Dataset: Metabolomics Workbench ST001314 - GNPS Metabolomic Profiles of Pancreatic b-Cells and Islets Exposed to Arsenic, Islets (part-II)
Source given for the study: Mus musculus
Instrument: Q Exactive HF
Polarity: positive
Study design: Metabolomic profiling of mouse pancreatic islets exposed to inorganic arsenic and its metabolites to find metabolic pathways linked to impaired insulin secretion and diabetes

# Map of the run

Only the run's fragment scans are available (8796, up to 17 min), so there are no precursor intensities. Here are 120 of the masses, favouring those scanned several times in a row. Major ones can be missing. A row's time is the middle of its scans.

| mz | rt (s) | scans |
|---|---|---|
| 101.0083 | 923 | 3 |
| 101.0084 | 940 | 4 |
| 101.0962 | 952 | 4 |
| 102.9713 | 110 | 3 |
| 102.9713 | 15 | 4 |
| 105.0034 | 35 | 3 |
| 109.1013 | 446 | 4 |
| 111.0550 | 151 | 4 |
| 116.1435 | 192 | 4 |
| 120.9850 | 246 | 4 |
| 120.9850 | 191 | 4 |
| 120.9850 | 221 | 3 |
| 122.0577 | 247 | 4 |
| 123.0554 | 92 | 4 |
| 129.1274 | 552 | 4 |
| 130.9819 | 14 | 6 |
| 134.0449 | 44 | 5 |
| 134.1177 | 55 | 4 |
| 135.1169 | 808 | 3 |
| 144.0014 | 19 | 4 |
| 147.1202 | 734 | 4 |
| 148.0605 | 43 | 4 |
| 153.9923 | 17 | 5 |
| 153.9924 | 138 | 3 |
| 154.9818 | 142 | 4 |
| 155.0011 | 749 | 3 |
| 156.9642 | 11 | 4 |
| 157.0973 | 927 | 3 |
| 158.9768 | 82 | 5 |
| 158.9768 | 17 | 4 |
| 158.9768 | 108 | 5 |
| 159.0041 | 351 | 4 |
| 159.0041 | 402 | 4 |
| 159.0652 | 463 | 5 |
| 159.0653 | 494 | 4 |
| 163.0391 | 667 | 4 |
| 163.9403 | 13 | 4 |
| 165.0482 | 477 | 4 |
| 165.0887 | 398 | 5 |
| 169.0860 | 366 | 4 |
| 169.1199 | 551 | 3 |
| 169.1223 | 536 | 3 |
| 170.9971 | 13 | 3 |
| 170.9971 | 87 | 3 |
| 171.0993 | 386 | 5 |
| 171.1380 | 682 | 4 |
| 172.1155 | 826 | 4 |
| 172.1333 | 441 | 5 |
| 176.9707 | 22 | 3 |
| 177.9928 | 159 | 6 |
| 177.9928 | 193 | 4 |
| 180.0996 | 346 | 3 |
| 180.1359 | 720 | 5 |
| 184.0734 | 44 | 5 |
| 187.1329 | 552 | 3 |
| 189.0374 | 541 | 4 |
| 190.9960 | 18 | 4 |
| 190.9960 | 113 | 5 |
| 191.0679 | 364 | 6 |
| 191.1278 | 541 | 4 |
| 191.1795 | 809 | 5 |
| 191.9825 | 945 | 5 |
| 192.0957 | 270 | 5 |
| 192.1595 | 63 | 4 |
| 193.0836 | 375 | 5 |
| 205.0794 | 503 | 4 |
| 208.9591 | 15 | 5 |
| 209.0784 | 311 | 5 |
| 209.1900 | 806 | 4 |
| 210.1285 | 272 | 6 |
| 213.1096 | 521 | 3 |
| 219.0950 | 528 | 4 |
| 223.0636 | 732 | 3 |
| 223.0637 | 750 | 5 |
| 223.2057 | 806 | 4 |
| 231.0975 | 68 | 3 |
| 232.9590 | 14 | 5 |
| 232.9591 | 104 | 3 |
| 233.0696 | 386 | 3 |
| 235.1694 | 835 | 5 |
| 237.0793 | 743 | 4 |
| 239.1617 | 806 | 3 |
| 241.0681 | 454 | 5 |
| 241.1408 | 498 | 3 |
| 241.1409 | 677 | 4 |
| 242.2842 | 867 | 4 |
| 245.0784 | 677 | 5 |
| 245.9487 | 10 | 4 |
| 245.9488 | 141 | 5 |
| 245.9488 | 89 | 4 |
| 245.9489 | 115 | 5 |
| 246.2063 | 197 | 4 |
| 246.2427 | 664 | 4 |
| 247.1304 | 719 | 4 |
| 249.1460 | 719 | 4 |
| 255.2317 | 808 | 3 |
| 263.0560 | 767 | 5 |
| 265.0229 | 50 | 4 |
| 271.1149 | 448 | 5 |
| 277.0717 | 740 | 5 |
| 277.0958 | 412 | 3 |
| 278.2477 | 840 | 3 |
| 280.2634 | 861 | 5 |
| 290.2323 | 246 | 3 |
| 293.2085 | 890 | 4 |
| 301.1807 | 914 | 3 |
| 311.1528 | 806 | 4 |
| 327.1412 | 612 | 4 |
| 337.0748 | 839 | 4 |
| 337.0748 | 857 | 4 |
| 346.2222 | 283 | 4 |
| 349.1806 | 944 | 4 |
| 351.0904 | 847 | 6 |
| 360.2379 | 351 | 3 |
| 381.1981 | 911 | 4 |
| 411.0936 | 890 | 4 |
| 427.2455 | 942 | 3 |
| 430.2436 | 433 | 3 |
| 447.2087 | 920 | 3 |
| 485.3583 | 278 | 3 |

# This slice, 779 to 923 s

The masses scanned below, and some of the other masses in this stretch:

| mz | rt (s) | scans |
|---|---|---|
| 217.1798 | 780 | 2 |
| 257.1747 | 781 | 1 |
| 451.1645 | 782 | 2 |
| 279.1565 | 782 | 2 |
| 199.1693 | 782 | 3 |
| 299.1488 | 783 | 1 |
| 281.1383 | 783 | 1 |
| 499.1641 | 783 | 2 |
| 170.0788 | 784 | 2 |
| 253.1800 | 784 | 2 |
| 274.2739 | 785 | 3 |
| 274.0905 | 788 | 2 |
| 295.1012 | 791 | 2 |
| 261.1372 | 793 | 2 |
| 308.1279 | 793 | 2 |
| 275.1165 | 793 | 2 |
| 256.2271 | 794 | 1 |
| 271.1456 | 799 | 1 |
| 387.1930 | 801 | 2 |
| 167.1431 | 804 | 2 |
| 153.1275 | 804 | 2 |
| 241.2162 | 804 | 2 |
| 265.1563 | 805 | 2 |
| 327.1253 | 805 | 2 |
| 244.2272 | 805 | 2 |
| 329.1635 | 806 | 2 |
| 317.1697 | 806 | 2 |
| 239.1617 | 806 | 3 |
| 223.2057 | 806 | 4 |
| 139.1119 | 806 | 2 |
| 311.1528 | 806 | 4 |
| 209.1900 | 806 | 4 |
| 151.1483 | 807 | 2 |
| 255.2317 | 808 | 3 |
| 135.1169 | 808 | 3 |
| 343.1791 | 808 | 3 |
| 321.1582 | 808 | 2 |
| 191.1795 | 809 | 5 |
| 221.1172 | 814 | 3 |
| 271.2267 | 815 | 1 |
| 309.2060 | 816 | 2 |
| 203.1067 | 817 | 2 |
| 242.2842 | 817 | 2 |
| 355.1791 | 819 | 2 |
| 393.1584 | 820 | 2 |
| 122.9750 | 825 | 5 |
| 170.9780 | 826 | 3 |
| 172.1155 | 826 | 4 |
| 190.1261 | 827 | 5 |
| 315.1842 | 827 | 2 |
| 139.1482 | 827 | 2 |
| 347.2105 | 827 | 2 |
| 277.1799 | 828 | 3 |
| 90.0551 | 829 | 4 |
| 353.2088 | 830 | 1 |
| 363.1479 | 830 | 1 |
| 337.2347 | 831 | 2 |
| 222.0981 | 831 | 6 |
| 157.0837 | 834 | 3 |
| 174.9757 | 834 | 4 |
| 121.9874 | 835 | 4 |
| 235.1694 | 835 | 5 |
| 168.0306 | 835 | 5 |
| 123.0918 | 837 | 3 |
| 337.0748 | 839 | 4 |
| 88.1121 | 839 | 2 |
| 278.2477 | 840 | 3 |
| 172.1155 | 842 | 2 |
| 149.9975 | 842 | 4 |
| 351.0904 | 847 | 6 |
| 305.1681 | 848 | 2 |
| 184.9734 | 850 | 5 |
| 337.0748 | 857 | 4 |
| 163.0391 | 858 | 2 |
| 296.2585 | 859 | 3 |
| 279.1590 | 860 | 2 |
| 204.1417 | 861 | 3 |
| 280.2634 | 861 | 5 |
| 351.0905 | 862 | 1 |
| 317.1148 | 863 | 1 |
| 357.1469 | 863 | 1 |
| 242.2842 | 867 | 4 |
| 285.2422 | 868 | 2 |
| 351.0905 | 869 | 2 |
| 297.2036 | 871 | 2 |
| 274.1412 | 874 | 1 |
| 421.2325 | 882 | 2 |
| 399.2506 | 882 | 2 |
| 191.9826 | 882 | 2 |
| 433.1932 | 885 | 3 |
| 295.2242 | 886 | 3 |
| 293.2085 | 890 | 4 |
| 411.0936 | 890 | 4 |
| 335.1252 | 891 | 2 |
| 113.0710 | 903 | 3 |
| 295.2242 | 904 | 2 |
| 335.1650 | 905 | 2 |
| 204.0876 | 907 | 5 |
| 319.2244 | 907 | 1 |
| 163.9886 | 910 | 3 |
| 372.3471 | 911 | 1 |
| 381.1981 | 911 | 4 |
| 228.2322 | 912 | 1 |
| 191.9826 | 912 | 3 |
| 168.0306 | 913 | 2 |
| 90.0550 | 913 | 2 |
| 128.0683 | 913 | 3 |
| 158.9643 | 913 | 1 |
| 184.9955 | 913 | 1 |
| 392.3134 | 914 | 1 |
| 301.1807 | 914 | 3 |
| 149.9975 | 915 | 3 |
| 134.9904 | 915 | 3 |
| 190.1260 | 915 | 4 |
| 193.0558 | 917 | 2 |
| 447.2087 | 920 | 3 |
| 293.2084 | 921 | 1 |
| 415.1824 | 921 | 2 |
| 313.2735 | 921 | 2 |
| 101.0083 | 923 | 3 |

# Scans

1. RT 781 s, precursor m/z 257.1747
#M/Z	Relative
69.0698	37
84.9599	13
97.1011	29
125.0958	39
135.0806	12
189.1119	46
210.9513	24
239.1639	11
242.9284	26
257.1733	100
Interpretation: The ion is C14H25O4+. Estimated probability 0.99.
Peak formulas, by exact mass: 257.1733: C14H25O4+ precursor; 239.1639: C14H23O3+ (loss of H2O); 189.1119: C9H17O4+ (loss of C5H8); 135.0806: C9H11O+; 125.0958: C8H13O+ (loss of C6H12O3); 97.1011: C7H13+ (loss of C7H12O4); 69.0698: C5H9+ (loss of C9H16O4)
Possible structures for C14H24O4 [M+H]+ (probability): 1,7-dioxacyclohexadecane-8,16-dione, O=C1CCCCCCCC(=O)OCCCCCO1, p=0.10; 3,3-dimethyl-1,5-dioxacyclotetradecane-6,14-dione, CC1(C)COC(=O)CCCCCCCC(=O)OC1, p=0.08; something else, p=0.82

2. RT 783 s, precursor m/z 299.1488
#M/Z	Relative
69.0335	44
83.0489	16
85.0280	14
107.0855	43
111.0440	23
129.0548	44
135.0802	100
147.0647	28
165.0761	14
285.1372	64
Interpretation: Likely formula C15H22O6 ([M+H]+, ion C15H23O6+). Estimated probability 0.94.
Peak formulas, by exact mass: 165.0761: C6H13O5+ (loss of C9H10O); 147.0647: C6H11O4+ (loss of C9H12O2); 135.0802: C9H11O+ (loss of C6H12O5); 129.0548: C6H9O3+ (loss of C9H14O3); 111.0440: C6H7O2+ (loss of C9H16O4); 107.0855: C8H11+ (loss of C7H12O6); 85.0280: C4H5O2+; 83.0489: C5H7O+; 69.0335: C4H5O+
Possible structures for C15H22O6 [M+H]+ (probability): Cc1ccc(C2OCC(O)C(C(O)C(O)CO)O2)cc1C, p=0.14; Cc1ccc(C2OC(CO)C(O)C(C(O)CO)O2)cc1C, p=0.11; Cc1ccc(C2OCC(O)C(C(O)C(O)CO)O2)c(C)c1, p=0.05; something else, p=0.70

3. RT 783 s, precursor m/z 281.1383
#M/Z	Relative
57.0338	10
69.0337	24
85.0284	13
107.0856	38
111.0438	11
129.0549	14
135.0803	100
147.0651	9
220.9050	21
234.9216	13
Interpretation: The ion is C15H21O5+. Estimated probability 1.00.
Peak formulas, by exact mass: 147.0651: C6H11O4+ (loss of C9H10O); 135.0803: C9H11O+ (loss of C6H10O4); 129.0549: C6H9O3+ (loss of C9H12O2); 111.0438: C6H7O2+ (loss of C9H14O3); 107.0856: C8H11+ (loss of C7H10O5); 85.0284: C4H5O2+ (loss of C11H16O3); 69.0337: C4H5O+; 57.0338: C3H5O+

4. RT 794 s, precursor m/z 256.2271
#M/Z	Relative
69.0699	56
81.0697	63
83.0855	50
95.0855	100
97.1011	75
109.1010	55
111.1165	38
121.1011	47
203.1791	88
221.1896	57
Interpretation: The ion is C15H30NO2+. Estimated probability 0.99.
Peak formulas, by exact mass: 221.1896: C15H25O+ (loss of H2O + NH3); 203.1791: C15H23+ (loss of 2 H2O + NH3); 121.1011: C9H13+; 111.1165: C8H15+ (loss of C7H15NO2); 109.1010: C8H13+ (loss of C7H17NO2); 97.1011: C7H13+ (loss of C8H17NO2); 95.0855: C7H11+ (loss of C8H19NO2); 83.0855: C6H11+ (loss of C9H19NO2); 81.0697: C6H9+ (loss of C9H21NO2); 69.0699: C5H9+ (loss of C10H21NO2)

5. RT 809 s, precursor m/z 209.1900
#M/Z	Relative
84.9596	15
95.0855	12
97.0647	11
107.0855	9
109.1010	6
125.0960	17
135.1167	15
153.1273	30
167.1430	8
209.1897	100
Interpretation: The ion is C14H25O+. Estimated probability 1.00.
Peak formulas, by exact mass: 209.1897: C14H25O+ precursor; 167.1430: C11H19O+ (loss of C3H6); 153.1273: C10H17O+ (loss of C4H8); 135.1167: C10H15+ (loss of C4H10O); 125.0960: C8H13O+ (loss of C6H12); 109.1010: C8H13+ (loss of C6H12O); 107.0855: C8H11+ (loss of C6H14O); 97.0647: C6H9O+ (loss of C8H16); 95.0855: C7H11+ (loss of C7H14O)

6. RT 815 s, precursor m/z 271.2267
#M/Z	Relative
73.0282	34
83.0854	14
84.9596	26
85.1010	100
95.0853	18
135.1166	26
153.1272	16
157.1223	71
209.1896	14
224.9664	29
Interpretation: Tentative composition C16H31O3+. Estimated probability 0.82.
Peak formulas, by exact mass: 209.1896: C14H25O+ (loss of C2H6O2); 157.1223: C9H17O2+ (loss of C7H14O); 153.1272: C10H17O+ (loss of C6H14O2); 135.1166: C10H15+; 95.0853: C7H11+ (loss of C9H20O3); 85.1010: C6H13+ (loss of C10H18O3); 83.0854: C6H11+ (loss of C10H20O3); 73.0282: C3H5O2+ (loss of C13H26O)

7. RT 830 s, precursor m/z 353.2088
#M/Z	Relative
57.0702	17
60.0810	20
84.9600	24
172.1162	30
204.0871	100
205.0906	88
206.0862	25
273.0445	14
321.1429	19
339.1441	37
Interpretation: No annotation.

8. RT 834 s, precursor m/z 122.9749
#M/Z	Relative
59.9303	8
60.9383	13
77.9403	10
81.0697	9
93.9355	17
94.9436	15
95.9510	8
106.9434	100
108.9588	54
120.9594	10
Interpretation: Reads as inorganic or metal-containing ion. Estimated probability 0.80.

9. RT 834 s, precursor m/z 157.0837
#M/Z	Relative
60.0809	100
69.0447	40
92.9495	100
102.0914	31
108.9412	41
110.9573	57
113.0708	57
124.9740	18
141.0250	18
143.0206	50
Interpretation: No confident match or formula.

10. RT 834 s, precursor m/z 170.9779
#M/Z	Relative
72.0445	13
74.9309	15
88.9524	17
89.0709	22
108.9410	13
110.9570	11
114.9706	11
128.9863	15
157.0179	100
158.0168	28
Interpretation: Precursor loses C2H4O2 to 110.9570.

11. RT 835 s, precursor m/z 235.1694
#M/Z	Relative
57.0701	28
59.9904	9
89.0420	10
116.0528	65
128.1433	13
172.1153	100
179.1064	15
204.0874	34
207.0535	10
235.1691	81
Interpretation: Tentative composition C15H23O2+. This spectrum alone may not be enough to confirm it. Much of the strong signal is not assigned to this ion.

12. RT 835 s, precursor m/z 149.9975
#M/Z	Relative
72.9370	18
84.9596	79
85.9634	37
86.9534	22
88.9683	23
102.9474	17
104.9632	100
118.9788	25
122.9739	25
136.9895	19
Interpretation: Reads as inorganic or metal-containing ion. Estimated probability 0.80.

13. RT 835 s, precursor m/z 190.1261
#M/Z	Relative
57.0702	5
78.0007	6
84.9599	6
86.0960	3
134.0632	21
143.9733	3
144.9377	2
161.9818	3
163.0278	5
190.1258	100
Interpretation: Tentative composition C9H20NOS+. Estimated probability 0.82.
Peak formulas, by exact mass: 190.1258: C9H20NOS+ precursor; 134.0632: C5H12NOS+ (loss of C4H8); 86.0960: C5H12N+ (loss of C4H8OS); 78.0007: CH4NOS+ (loss of C8H16); 57.0702: C4H9+ (loss of C5H11NOS)

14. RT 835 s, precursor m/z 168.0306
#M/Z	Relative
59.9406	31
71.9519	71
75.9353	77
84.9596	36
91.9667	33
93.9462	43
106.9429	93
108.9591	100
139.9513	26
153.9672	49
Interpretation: Reads as inorganic or metal-containing ion. Estimated probability 0.80.

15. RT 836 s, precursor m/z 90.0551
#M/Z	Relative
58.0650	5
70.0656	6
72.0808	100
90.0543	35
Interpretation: Tentative composition C3H8NO2+.

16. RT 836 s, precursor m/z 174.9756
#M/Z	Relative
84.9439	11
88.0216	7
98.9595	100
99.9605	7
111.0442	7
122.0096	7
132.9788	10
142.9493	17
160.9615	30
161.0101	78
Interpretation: Reads as inorganic or metal-containing ion. Estimated probability 0.80.

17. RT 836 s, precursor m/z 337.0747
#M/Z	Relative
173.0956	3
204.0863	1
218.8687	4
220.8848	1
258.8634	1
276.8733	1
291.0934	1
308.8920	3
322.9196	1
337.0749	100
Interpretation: Not annotated.

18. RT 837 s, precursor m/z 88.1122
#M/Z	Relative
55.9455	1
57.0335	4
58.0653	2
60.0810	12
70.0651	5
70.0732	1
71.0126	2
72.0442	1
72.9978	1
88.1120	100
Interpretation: Likely formula C5H13N ([M+H]+, ion C5H14N+). Estimated probability 0.89.
Peak formulas, by exact mass: 88.1120: C5H14N+ precursor; 60.0810: C3H10N+ (loss of C2H4); 58.0653: C3H8N+ (loss of C2H6)
Possible structures for C5H13N [M+H]+ (probability): N-ethylpropan-1-amine, CCCNCC, p=0.19; N,N-Diethylmethylamine, CCN(C)CC, p=0.10; N-ethylpropan-2-amine, CCNC(C)C, p=0.04; Isoamylamine, CC(C)CCN, p=0.04; Pentylamine, CCCCCN, p=0.04; something else, p=0.59

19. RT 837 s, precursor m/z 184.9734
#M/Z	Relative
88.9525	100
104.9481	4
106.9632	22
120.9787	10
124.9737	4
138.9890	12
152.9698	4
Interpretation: Reads as inorganic or metal-containing ion. Estimated probability 0.80.

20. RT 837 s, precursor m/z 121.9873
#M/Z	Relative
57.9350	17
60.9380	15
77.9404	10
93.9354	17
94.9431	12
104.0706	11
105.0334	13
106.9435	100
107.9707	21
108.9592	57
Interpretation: Reads as inorganic or metal-containing ion. Estimated probability 0.80.

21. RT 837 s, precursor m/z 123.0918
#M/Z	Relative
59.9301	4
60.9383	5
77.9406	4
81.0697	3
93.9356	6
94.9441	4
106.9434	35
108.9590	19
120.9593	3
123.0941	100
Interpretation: No confident match or formula.

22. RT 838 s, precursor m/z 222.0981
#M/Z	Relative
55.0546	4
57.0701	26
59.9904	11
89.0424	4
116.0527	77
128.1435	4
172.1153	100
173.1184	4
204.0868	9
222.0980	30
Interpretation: [M+H]+ of C9H19NOS2; best candidate, uncertain: hydroxy N,N-dibutylcarbamodithioate, CCCCN(CCCC)C(=S)SO. Estimated probability 0.60. Class: Organonitrogen compounds.
Peak formulas, by exact mass: 222.0980: C9H20NOS2+ precursor; 204.0868: C9H18NS2+ (loss of H2O); 172.1153: C9H18NS+ (loss of H2OS); 128.1435: C8H18N+ (loss of CH2OS2); 116.0527: C5H10NS+ (loss of C4H10OS); 59.9904: CH2NS+ (loss of C8H18OS); 57.0701: C4H9+ (loss of C5H11NOS2); 55.0546: C4H7+ (loss of C5H13NOS2)
Possible structures for C9H19NOS2 [M+H]+ (probability): hydroxy N,N-dibutylcarbamodithioate, CCCCN(CCCC)C(=S)SO, p=0.60; something else, p=0.40

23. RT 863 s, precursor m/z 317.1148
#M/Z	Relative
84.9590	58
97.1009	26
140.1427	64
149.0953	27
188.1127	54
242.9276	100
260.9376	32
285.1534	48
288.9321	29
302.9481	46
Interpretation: The ion is C16H22KO4+. This ion alone may not settle the call.

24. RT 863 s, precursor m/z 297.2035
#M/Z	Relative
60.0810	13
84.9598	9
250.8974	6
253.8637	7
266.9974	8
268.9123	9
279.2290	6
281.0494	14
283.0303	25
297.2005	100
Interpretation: Unassigned.

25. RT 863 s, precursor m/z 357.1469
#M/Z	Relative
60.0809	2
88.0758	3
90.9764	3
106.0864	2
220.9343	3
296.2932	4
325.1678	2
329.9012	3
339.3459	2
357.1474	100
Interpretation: No annotation.

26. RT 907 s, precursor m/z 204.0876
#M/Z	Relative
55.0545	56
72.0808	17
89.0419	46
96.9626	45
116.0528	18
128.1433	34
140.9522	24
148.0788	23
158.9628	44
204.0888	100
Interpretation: The ion is C9H18NS2+. This ion alone may not settle the call. Estimated probability 0.95.
Peak formulas, by exact mass: 204.0888: C9H18NS2+ precursor; 128.1433: C8H18N+ (loss of CS2); 116.0528: C5H10NS+ (loss of C4H8S); 89.0419: C4H9S+ (loss of C5H9NS); 72.0808: C4H10N+ (loss of C5H8S2); 55.0545: C4H7+ (loss of C5H11NS2)

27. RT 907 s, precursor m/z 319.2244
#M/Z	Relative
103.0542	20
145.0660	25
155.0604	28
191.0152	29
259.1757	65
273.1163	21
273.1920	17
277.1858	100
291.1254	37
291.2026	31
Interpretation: No confident match or formula.

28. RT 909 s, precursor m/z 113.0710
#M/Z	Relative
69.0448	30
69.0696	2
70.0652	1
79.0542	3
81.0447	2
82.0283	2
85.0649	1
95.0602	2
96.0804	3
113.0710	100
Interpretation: The ion is C5H9N2O+. Estimated probability 1.00.
Peak formulas, by exact mass: 113.0710: C5H9N2O+ precursor; 95.0602: C5H7N2+ (loss of H2O); 82.0283: C4H4NO+ (loss of CH5N); 81.0447: C4H5N2+ (loss of CH4O); 69.0448: C3H5N2+ (loss of C2H4O)

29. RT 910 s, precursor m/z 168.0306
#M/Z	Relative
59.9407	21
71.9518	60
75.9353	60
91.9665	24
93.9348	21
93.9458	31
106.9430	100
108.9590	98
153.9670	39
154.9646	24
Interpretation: Reads as inorganic or metal-containing ion. Estimated probability 0.80.

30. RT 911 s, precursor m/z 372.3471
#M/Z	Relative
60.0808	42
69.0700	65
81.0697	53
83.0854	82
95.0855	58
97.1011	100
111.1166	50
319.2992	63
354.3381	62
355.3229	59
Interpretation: The ion is C22H46NO3+. Estimated probability 0.99.
Peak formulas, by exact mass: 319.2992: C22H39O+ (loss of 2 H2O + NH3); 111.1166: C8H15+; 97.1011: C7H13+; 95.0855: C7H11+; 83.0854: C6H11+; 81.0697: C6H9+; 69.0700: C5H9+

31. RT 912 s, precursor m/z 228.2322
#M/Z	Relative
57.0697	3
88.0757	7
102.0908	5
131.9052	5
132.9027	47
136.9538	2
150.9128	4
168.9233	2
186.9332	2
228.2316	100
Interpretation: Tentative composition C14H30NO+.

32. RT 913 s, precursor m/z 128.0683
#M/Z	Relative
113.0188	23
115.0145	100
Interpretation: The ion is C4H11NNaO2+. This ion alone may not settle the call. Much of the strong signal is not assigned to this ion.

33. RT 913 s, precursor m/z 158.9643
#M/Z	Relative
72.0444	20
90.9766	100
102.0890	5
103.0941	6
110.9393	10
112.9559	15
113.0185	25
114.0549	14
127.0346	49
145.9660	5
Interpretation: Unassigned.

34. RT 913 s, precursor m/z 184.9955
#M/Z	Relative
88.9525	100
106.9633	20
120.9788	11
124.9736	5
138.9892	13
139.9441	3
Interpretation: Reads as inorganic or metal-containing ion. Estimated probability 0.80.

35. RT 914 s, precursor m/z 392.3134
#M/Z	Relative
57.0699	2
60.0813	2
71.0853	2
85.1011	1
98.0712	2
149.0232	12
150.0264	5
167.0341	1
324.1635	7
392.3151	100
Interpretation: Tentative composition C24H42NO3+. Estimated probability 0.61.
Peak formulas, by exact mass: 392.3151: C24H42NO3+ precursor; 149.0232: C8H5O3+; 85.1011: C6H13+; 71.0853: C5H11+; 60.0813: C3H10N+; 57.0699: C4H9+

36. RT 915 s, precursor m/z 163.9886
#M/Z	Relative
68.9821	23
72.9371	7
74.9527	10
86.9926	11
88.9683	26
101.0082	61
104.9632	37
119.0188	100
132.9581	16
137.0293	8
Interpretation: Reads as inorganic or metal-containing ion. Estimated probability 0.80.

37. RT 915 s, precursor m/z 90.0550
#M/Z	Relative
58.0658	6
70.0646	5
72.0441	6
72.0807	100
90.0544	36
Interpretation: The ion is C3H8NO2+.

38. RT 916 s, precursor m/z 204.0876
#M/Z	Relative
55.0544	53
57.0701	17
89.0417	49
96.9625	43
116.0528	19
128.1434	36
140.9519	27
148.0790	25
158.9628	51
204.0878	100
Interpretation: The ion is C9H18NS2+. This ion alone may not settle the call. Estimated probability 0.95.
Peak formulas, by exact mass: 204.0878: C9H18NS2+ precursor; 128.1434: C8H18N+ (loss of CS2); 116.0528: C5H10NS+ (loss of C4H8S); 89.0417: C4H9S+ (loss of C5H9NS); 57.0701: C4H9+ (loss of C5H9NS2); 55.0544: C4H7+ (loss of C5H11NS2)

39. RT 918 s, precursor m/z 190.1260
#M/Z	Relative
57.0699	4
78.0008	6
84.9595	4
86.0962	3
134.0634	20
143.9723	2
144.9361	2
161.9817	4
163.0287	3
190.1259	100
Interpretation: Tentative composition C9H20NOS+. Estimated probability 0.82.
Peak formulas, by exact mass: 190.1259: C9H20NOS+ precursor; 134.0634: C5H12NOS+ (loss of C4H8); 86.0962: C5H12N+ (loss of C4H8OS); 78.0008: CH4NOS+ (loss of C8H16); 57.0699: C4H9+ (loss of C5H11NOS)

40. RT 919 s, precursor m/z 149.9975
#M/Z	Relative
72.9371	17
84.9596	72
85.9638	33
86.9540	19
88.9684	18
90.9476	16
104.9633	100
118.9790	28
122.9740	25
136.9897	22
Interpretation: Reads as inorganic or metal-containing ion. Estimated probability 0.80.

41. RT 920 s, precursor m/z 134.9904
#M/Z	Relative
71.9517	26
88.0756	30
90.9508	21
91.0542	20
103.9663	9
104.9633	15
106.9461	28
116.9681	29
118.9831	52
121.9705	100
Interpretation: Reads as inorganic or metal-containing ion. Estimated probability 0.80.

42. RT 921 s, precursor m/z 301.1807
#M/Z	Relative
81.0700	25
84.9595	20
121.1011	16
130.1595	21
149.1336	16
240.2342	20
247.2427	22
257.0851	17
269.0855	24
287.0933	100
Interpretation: The ion is C14H30NaO3S+. This scan alone may not settle the call.

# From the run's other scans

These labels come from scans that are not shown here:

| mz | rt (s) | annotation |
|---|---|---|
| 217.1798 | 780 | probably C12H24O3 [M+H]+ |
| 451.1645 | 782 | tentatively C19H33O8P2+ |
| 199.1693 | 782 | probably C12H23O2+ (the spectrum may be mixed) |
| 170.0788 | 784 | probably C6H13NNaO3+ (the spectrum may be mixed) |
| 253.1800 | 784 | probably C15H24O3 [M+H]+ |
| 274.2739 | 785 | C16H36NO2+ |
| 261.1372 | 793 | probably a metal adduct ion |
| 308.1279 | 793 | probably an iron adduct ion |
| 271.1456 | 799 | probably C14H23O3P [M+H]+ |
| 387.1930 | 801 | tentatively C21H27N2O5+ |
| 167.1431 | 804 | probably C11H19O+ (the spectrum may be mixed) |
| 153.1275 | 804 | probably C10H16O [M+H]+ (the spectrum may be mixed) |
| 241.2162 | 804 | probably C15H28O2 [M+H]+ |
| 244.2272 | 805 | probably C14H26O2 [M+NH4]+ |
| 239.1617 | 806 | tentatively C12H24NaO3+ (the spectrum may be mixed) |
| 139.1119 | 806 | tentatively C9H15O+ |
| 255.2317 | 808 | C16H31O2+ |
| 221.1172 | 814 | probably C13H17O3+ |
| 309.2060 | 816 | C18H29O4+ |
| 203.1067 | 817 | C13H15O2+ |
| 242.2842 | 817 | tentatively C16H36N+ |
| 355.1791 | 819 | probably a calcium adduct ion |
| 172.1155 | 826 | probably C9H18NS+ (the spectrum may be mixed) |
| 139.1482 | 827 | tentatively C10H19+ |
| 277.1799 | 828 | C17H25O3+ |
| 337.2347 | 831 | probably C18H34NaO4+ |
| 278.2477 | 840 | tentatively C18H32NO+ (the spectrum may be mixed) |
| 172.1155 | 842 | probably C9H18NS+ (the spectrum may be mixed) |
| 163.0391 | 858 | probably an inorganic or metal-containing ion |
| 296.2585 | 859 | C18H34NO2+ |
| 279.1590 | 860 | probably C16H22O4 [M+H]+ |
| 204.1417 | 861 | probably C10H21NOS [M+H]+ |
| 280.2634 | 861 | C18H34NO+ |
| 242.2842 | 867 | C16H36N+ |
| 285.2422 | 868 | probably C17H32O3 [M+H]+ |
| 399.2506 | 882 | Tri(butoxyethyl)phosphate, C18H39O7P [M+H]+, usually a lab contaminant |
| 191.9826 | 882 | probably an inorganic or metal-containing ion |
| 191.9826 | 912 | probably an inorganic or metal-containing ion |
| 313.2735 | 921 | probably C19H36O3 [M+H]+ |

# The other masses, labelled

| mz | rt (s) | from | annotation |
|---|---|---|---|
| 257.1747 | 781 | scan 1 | C14H25O4+ |
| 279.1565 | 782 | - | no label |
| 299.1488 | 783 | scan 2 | probably C15H22O6 [M+H]+ |
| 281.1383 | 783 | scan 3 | C15H21O5+ |
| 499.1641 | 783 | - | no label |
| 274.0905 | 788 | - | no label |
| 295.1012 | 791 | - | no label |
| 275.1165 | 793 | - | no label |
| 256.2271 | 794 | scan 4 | C15H30NO2+ |
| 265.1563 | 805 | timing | probably [M+K]+ of the molecule that gives 244.2272 (C14H26O2) |
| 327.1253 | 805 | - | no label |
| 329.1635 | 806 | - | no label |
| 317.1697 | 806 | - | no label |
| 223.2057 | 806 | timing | probably [M+H-H2O]+ of the molecule that gives 241.2162 (C15H28O2) |
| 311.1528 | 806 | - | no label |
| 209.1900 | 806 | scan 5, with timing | probably [M+H-H2O]+ of the molecule that gives 244.2272 (C14H26O2) |
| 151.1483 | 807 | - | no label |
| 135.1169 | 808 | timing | probably [M+H-H2O]+ of the molecule that gives 153.1275 (C10H16O) |
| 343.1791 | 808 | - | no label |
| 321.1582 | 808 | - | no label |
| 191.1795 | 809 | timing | probably [M+H-2H2O]+ of the molecule that gives 244.2272 (C14H26O2) |
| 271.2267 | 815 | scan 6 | tentatively C16H31O3+ |
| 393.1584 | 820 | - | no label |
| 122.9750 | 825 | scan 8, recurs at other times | probably an inorganic or metal-containing ion (perhaps background, or a peak's tail) |
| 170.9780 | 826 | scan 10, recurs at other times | no label (perhaps background, or a peak's tail) |
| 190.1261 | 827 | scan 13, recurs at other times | tentatively C9H20NOS+ (perhaps background, or a peak's tail) |
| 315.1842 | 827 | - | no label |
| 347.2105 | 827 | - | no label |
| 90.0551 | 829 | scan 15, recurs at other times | tentatively C3H8NO2+ (perhaps background, or a peak's tail) |
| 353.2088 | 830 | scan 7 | no label |
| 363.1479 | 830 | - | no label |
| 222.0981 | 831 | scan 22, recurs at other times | tentatively hydroxy N,N-dibutylcarbamodithioate, C9H19NOS2 [M+H]+, usually a lab contaminant (perhaps background, or a peak's tail) |
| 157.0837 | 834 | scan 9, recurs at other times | no label (perhaps background, or a peak's tail) |
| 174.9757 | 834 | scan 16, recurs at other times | probably an inorganic or metal-containing ion (perhaps background, or a peak's tail) |
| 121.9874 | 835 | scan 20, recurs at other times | probably an inorganic or metal-containing ion (perhaps background, or a peak's tail) |
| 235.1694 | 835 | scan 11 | tentatively C15H23O2+ (the spectrum may be mixed) |
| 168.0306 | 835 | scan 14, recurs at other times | probably an inorganic or metal-containing ion (perhaps background, or a peak's tail) |
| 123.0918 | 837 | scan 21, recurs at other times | no label (perhaps background, or a peak's tail) |
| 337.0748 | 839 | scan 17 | no label |
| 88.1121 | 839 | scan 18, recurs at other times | probably C5H13N [M+H]+ (perhaps background, or a peak's tail) |
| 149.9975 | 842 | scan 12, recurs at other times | probably an inorganic or metal-containing ion (perhaps background, or a peak's tail) |
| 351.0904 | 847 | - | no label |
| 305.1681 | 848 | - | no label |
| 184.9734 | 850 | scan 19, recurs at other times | probably an inorganic or metal-containing ion (perhaps background, or a peak's tail) |
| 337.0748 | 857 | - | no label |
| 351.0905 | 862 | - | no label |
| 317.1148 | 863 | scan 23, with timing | probably [M+K]+ of the molecule that gives 279.1590 (C16H22O4) |
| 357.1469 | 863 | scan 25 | no label |
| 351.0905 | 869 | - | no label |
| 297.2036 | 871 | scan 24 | no label |
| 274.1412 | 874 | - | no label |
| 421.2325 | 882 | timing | probably [M+Na]+ of the molecule that gives 399.2506 (Tri(butoxyethyl)phosphate), usually a lab contaminant |
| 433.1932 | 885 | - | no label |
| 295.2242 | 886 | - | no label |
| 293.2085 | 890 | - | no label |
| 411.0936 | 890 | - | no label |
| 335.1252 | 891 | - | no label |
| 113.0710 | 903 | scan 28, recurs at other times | C5H9N2O+ (perhaps background, or a peak's tail) |
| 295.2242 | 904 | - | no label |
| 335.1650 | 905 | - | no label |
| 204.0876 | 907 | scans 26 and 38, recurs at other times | probably C9H18NS2+ (perhaps background, or a peak's tail) |
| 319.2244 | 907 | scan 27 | no label |
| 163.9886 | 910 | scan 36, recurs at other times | probably an inorganic or metal-containing ion (perhaps background, or a peak's tail) |
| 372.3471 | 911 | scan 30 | C22H46NO3+ |
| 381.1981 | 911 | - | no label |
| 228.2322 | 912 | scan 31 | tentatively C14H30NO+ |
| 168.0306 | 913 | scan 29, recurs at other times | probably an inorganic or metal-containing ion (perhaps background, or a peak's tail) |
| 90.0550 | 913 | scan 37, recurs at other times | probably C3H8NO2+ (perhaps background, or a peak's tail) |
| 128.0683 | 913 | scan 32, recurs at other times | probably C4H11NNaO2+ (the spectrum may be mixed) (perhaps background, or a peak's tail) |
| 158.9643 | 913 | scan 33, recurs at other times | no label (perhaps background, or a peak's tail) |
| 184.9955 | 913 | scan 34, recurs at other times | probably an inorganic or metal-containing ion (perhaps background, or a peak's tail) |
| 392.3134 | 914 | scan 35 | tentatively C24H42NO3+ |
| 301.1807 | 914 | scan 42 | probably C14H30NaO3S+ |
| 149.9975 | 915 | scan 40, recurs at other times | probably an inorganic or metal-containing ion (perhaps background, or a peak's tail) |
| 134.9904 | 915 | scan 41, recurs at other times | probably an inorganic or metal-containing ion (perhaps background, or a peak's tail) |
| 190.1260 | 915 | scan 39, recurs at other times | tentatively C9H20NOS+ (perhaps background, or a peak's tail) |
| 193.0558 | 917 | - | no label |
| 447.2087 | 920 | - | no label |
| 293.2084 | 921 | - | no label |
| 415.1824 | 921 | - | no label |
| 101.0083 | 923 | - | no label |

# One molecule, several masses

- At 804 s, 2 masses probably come from one molecule, C10H16O: 153.1275 [M+H]+ and 135.1169 [M+H-H2O]+.
- At 804 s, 2 masses probably come from one molecule, C15H28O2: 241.2162 [M+H]+ and 223.2057 [M+H-H2O]+.
- At 805 s, 4 masses probably come from one molecule, C14H26O2: 244.2272 [M+NH4]+, 265.1563 [M+K]+, 209.1900 [M+H-H2O]+ and 191.1795 [M+H-2H2O]+.
- At 860 s, 2 masses probably come from one molecule, C16H22O4: 279.1590 [M+H]+ and 317.1148 [M+K]+.
- At 882 s, 2 masses probably come from one molecule, Tri(butoxyethyl)phosphate (C18H39O7P), usually a lab contaminant: 399.2506 [M+H]+ and 421.2325 [M+Na]+.